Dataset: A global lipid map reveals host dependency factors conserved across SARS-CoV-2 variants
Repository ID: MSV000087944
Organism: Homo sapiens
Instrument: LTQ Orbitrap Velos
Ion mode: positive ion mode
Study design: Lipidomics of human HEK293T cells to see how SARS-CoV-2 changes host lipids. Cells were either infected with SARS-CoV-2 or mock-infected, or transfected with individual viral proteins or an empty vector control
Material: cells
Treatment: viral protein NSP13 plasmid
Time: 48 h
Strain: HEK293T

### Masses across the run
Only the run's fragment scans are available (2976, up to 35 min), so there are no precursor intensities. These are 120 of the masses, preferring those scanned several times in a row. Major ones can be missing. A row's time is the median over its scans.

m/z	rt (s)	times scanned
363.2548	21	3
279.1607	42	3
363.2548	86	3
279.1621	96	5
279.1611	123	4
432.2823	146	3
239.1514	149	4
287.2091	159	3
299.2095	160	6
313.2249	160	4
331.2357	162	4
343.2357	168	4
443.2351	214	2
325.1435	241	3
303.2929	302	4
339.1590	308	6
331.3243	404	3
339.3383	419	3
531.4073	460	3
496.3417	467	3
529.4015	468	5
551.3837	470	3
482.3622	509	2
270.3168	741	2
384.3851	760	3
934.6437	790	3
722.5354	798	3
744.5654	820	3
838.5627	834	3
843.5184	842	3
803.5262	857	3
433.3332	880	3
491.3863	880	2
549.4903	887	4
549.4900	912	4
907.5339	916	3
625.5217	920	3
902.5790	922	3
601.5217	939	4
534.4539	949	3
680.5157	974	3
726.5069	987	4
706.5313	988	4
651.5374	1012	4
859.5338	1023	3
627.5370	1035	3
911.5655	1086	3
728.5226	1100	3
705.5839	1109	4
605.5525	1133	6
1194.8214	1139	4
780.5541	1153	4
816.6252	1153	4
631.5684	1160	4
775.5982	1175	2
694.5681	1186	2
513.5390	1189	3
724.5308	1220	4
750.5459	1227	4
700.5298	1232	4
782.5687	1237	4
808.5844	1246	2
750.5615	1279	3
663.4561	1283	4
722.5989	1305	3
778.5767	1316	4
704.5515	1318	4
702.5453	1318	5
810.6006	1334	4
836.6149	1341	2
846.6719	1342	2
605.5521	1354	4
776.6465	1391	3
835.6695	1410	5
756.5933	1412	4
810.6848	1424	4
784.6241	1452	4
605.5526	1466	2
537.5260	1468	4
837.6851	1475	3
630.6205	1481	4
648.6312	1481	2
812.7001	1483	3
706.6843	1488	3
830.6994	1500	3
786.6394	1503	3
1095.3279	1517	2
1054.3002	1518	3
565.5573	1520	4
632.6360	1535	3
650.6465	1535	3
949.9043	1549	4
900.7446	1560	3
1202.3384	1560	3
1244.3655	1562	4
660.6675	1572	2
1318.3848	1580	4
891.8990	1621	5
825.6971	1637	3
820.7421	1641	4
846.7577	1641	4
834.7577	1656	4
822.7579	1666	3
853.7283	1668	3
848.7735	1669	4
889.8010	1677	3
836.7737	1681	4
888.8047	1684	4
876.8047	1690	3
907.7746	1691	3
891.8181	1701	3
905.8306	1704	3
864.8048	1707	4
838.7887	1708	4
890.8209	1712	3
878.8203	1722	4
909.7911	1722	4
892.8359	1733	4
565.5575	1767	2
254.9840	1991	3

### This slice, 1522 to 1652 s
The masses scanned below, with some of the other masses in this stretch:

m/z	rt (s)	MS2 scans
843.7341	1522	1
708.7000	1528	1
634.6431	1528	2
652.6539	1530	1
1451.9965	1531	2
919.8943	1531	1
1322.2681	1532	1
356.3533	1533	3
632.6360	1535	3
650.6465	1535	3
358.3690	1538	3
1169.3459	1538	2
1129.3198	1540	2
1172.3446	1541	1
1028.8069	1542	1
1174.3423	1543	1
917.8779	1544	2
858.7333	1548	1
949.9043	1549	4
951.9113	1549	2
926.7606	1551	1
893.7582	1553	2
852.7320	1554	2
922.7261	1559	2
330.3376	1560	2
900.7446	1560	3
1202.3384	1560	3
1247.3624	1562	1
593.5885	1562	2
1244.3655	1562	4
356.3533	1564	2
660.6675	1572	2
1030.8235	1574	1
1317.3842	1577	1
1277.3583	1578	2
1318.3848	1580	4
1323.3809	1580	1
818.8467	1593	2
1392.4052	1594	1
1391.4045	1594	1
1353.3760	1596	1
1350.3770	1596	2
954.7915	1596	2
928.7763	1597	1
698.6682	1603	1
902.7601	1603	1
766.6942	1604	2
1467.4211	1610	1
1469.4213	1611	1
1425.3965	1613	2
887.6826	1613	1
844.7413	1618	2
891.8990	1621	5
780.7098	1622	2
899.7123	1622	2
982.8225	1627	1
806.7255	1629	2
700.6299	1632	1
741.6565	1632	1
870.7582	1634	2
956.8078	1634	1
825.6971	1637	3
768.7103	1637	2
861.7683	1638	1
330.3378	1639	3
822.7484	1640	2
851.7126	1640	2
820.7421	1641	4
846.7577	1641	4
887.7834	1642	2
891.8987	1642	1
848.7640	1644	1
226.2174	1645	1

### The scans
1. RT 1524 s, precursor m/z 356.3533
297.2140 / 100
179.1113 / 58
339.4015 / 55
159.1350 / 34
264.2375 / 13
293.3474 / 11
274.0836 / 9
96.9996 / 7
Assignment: Ion formula probably C22H46NO2+. Some main peaks are unassigned, so the spectrum may be mixed.

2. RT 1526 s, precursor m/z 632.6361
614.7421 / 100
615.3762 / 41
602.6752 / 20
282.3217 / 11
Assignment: The ion is C42H82NO2+. This scan alone may not settle the call. Some main peaks are unassigned, so the spectrum may be mixed.

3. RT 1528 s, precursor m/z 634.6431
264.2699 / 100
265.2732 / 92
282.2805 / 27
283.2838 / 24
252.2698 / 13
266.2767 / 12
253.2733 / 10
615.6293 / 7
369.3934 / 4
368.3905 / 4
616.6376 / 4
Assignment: Likely inorganic or metal-containing ion. This scan alone may not settle the call. Estimated probability 0.78.

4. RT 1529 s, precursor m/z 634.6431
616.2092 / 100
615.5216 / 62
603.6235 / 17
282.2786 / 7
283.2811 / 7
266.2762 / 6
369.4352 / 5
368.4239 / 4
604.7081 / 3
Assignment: Ion formula probably C42H82NO2+. What was isolated is the M+2 isotope of that ion.

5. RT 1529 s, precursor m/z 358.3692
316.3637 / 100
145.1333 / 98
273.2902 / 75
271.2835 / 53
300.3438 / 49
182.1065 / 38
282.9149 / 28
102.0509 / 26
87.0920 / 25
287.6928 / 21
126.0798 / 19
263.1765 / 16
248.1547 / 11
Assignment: Ion formula probably C22H48NO2+.

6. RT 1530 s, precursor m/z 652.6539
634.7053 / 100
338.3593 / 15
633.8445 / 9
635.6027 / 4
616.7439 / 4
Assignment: The ion is C42H84NO3+. What was isolated is the M+2 isotope of that ion.

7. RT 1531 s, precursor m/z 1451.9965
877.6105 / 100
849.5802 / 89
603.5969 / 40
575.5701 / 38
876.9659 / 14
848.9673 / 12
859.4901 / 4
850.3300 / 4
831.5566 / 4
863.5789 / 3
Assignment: Ion formula probably C79H146NaO17P2+. This scan alone may not settle the call. Some main peaks are unassigned, so the spectrum may be mixed.

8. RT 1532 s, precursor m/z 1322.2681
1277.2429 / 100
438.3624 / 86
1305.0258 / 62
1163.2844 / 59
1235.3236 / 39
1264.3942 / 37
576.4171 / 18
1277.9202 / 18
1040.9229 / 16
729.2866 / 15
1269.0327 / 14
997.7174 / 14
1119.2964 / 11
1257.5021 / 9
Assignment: Ion formula probably C84H166N2NaO6+. Another ion of the same compound would help confirm this.

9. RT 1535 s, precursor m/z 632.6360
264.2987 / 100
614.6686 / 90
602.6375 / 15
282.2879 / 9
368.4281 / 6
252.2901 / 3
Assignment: The ion is C42H82NO2+. This scan alone may not settle the call. Some main peaks are unassigned, so the spectrum may be mixed.

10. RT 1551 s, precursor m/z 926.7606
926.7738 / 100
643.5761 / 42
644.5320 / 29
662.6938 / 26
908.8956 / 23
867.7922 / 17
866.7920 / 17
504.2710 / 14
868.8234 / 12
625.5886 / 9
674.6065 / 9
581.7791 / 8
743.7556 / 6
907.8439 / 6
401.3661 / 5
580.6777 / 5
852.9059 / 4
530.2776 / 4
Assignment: Ion formula probably C54H105NO8P+. Another ion of the same compound would help confirm this.

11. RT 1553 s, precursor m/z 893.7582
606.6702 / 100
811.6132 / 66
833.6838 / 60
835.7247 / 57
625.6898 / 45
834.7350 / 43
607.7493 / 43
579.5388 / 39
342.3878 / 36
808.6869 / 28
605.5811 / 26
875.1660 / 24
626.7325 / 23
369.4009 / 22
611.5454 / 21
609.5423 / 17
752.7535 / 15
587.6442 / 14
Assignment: The ion is C53H101N2O8+. Another ion of the same compound would help confirm this.

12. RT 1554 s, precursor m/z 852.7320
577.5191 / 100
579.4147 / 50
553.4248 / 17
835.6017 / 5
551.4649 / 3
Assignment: Ion formula probably C51H98NO8+.
Assigned peaks: 577.5191 C37H69O4+

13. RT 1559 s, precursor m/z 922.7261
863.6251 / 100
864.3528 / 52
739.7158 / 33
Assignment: Ion formula probably C52H102NNaO8P+. Another ion of the same compound would help confirm this. Some main peaks are unassigned, so the spectrum may be mixed.

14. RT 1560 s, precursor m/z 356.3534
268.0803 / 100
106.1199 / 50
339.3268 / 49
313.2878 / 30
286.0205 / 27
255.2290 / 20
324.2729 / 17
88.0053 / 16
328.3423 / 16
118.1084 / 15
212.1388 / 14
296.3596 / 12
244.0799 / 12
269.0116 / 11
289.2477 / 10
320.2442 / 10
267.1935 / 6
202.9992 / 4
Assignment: The ion is C22H46NO2+. Some main peaks are unassigned, so the spectrum may be mixed.

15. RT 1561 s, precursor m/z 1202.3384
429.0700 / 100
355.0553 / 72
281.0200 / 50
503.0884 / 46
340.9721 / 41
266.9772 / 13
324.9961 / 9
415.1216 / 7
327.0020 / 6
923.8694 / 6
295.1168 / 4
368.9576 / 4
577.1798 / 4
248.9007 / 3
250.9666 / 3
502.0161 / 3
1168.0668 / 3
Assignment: Likely siloxane background ion. This scan alone may not settle the call. Estimated probability 0.93.

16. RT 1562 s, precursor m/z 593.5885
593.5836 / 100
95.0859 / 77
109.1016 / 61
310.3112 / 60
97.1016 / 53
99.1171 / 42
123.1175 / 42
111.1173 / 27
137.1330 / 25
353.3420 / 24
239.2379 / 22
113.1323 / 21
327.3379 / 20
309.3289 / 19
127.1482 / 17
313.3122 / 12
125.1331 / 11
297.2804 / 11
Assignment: Small ions: 137.1330 C10H17+, 127.1482 C9H19+, 125.1331 C9H17+, 123.1175 C9H15+, 111.1173 C8H15+, 109.1016 C8H13+, 99.1171 C7H15+, 97.1016 C7H13+, 95.0859 C7H11+.

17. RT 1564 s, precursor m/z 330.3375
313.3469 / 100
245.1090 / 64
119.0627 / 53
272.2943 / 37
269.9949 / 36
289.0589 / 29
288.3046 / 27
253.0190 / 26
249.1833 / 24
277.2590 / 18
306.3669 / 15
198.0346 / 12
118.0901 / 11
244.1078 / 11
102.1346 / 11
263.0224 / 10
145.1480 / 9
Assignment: Ion formula probably C20H44NO2+. Some main peaks are unassigned, so the spectrum may be mixed.

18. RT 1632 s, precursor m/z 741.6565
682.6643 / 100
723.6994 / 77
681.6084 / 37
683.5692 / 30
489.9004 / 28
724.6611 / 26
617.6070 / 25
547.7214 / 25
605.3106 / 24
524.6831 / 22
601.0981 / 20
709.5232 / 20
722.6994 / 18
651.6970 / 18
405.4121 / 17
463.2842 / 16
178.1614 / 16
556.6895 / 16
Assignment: Ion formula probably C44H89N2O4S+. Another ion of the same compound would help confirm this.

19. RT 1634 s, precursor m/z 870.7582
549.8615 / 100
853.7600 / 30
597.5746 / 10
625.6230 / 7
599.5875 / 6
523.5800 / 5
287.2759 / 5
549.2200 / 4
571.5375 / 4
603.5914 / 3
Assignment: Ion formula probably C55H100NO6+. Some main peaks are unassigned, so the spectrum may be mixed.

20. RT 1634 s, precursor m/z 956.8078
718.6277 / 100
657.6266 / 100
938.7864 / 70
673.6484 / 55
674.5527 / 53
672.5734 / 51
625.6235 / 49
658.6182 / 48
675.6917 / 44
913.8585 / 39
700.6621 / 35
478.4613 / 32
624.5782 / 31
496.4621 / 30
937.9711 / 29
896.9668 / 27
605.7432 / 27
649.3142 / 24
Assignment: Ion formula probably C63H106NO5+. Another ion of the same compound would help confirm this.

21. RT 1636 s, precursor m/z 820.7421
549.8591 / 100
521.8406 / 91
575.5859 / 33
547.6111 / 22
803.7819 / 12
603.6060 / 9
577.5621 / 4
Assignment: The ion is C51H98NO6+. This scan alone may not settle the call. Some main peaks are unassigned, so the spectrum may be mixed.

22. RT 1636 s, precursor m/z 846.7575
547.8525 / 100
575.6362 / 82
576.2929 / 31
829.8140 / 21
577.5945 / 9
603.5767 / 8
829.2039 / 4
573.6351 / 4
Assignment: Ion formula probably C53H100NO6+. Some main peaks are unassigned, so the spectrum may be mixed.

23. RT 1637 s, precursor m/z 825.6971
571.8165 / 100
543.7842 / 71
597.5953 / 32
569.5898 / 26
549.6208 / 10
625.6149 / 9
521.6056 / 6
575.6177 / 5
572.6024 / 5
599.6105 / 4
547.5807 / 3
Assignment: The ion is C51H94NaO6+. This scan alone may not settle the call. Some main peaks are unassigned, so the spectrum may be mixed.

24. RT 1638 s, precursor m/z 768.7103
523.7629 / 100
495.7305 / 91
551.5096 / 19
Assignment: Ion formula probably C47H94NO6+. Some main peaks are unassigned, so the spectrum may be mixed.

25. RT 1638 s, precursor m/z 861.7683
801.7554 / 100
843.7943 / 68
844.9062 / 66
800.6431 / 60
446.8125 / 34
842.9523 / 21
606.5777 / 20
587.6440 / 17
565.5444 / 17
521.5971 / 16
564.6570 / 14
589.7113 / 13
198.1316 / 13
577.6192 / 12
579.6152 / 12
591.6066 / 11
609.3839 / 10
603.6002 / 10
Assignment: The ion is C53H101N2O6+. Another ion of the same compound would help confirm this.

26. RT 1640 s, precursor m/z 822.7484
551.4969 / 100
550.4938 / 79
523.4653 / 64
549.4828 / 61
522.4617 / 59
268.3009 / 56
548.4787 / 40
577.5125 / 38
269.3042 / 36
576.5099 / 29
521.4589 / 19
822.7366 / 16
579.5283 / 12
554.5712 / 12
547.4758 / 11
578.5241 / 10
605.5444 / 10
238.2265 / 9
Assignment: Ion formula probably C51H98NO6+. What was isolated is the M+2 isotope of that ion.

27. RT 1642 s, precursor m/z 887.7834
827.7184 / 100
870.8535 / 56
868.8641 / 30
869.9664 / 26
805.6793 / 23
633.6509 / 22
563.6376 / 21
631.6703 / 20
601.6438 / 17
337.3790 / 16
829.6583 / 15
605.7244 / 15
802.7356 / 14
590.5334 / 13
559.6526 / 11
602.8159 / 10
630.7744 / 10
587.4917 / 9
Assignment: The ion is C55H103N2O6+. Another ion of the same compound would help confirm this.

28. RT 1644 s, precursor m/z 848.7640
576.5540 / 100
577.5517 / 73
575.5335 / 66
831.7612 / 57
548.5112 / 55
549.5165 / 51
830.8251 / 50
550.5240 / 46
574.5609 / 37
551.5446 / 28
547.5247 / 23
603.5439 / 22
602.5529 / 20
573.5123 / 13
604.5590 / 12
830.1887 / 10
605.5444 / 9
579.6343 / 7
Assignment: Ion formula probably C53H100NO6+. What was isolated is the M+2 isotope of that ion.

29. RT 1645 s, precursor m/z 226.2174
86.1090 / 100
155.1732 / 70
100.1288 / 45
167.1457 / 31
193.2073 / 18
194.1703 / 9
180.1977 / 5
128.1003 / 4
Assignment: Ion formula probably C14H28NO+. Some main peaks are unassigned, so the spectrum may be mixed.

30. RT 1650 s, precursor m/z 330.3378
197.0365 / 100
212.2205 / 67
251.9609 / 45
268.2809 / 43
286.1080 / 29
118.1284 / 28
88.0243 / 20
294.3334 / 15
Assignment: Ion formula probably C20H44NO2+. Some main peaks are unassigned, so the spectrum may be mixed.

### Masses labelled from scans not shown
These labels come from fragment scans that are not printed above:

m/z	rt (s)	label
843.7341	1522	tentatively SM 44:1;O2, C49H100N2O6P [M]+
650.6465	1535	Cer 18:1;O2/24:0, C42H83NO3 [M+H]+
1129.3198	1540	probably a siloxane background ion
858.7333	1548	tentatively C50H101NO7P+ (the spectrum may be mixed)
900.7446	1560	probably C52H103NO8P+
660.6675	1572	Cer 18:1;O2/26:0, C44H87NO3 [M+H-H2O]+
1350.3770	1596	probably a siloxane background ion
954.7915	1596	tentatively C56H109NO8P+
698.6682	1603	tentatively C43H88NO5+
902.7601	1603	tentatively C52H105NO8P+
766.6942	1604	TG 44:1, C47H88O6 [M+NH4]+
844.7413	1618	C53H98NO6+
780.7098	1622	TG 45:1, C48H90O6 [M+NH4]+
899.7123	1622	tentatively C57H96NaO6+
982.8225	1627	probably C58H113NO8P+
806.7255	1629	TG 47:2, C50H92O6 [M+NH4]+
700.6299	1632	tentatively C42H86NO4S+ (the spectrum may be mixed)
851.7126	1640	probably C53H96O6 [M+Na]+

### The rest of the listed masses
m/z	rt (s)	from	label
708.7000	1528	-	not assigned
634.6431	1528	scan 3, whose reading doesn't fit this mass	not assigned
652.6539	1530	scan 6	perhaps an isotope peak of C42H84NO3+
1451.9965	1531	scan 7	tentatively C79H146NaO17P2+ (the spectrum may be mixed)
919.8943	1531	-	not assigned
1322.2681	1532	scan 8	tentatively C84H166N2NaO6+
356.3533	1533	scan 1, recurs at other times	tentatively C22H46NO2+ (the spectrum may be mixed) (perhaps background, or a peak's tail)
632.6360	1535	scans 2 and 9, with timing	probably [M+H-H2O]+ of the molecule that gives 650.6465 (Cer 18:1;O2/24:0)
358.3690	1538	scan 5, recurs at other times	tentatively C22H48NO2+ (perhaps background, or a peak's tail)
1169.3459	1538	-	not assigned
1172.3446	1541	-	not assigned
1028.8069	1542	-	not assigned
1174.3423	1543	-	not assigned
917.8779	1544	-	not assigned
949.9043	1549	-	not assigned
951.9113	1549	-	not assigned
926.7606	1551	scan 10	tentatively C54H105NO8P+
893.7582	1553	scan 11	probably C53H101N2O8+
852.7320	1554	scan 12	tentatively C51H98NO8+
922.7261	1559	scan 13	tentatively C52H102NNaO8P+ (the spectrum may be mixed)
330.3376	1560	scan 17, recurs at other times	tentatively C20H44NO2+ (the spectrum may be mixed) (perhaps background, or a peak's tail)
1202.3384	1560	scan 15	probably a siloxane background ion
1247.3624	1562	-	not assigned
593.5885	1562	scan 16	not assigned
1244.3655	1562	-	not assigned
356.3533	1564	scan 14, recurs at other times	probably C22H46NO2+ (the spectrum may be mixed) (perhaps background, or a peak's tail)
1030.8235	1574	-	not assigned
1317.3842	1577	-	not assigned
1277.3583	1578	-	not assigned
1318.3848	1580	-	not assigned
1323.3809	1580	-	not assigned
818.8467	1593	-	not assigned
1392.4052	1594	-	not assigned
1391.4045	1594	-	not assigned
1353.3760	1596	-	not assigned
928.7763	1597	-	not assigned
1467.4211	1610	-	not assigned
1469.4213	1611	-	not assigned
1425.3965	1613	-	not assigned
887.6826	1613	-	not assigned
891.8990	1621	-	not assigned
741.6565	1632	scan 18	tentatively C44H89N2O4S+
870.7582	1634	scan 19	tentatively C55H100NO6+ (the spectrum may be mixed)
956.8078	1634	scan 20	tentatively C63H106NO5+
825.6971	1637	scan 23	probably C51H94NaO6+ (the spectrum may be mixed)
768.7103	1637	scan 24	tentatively C47H94NO6+ (the spectrum may be mixed)
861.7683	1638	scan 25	probably C53H101N2O6+
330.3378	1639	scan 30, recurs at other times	tentatively C20H44NO2+ (the spectrum may be mixed) (perhaps background, or a peak's tail)
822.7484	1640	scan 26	perhaps an isotope peak of C51H98NO6+
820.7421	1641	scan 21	probably C51H98NO6+ (the spectrum may be mixed)
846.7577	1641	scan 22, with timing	probably [M+NH4]+ of the molecule that gives 851.7126 (C53H96O6)
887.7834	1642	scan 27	probably C55H103N2O6+
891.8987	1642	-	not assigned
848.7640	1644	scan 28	perhaps an isotope peak of C53H100NO6+
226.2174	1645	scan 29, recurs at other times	tentatively C14H28NO+ (the spectrum may be mixed) (perhaps background, or a peak's tail)

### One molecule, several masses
- At 1535 s, 2 masses probably come from one molecule, Cer 18:1;O2/24:0 (C42H83NO3): 650.6465 [M+H]+ and 632.6360 [M+H-H2O]+.
- At 1640 s, 2 masses probably come from one molecule, C53H96O6: 851.7126 [M+Na]+ and 846.7577 [M+NH4]+.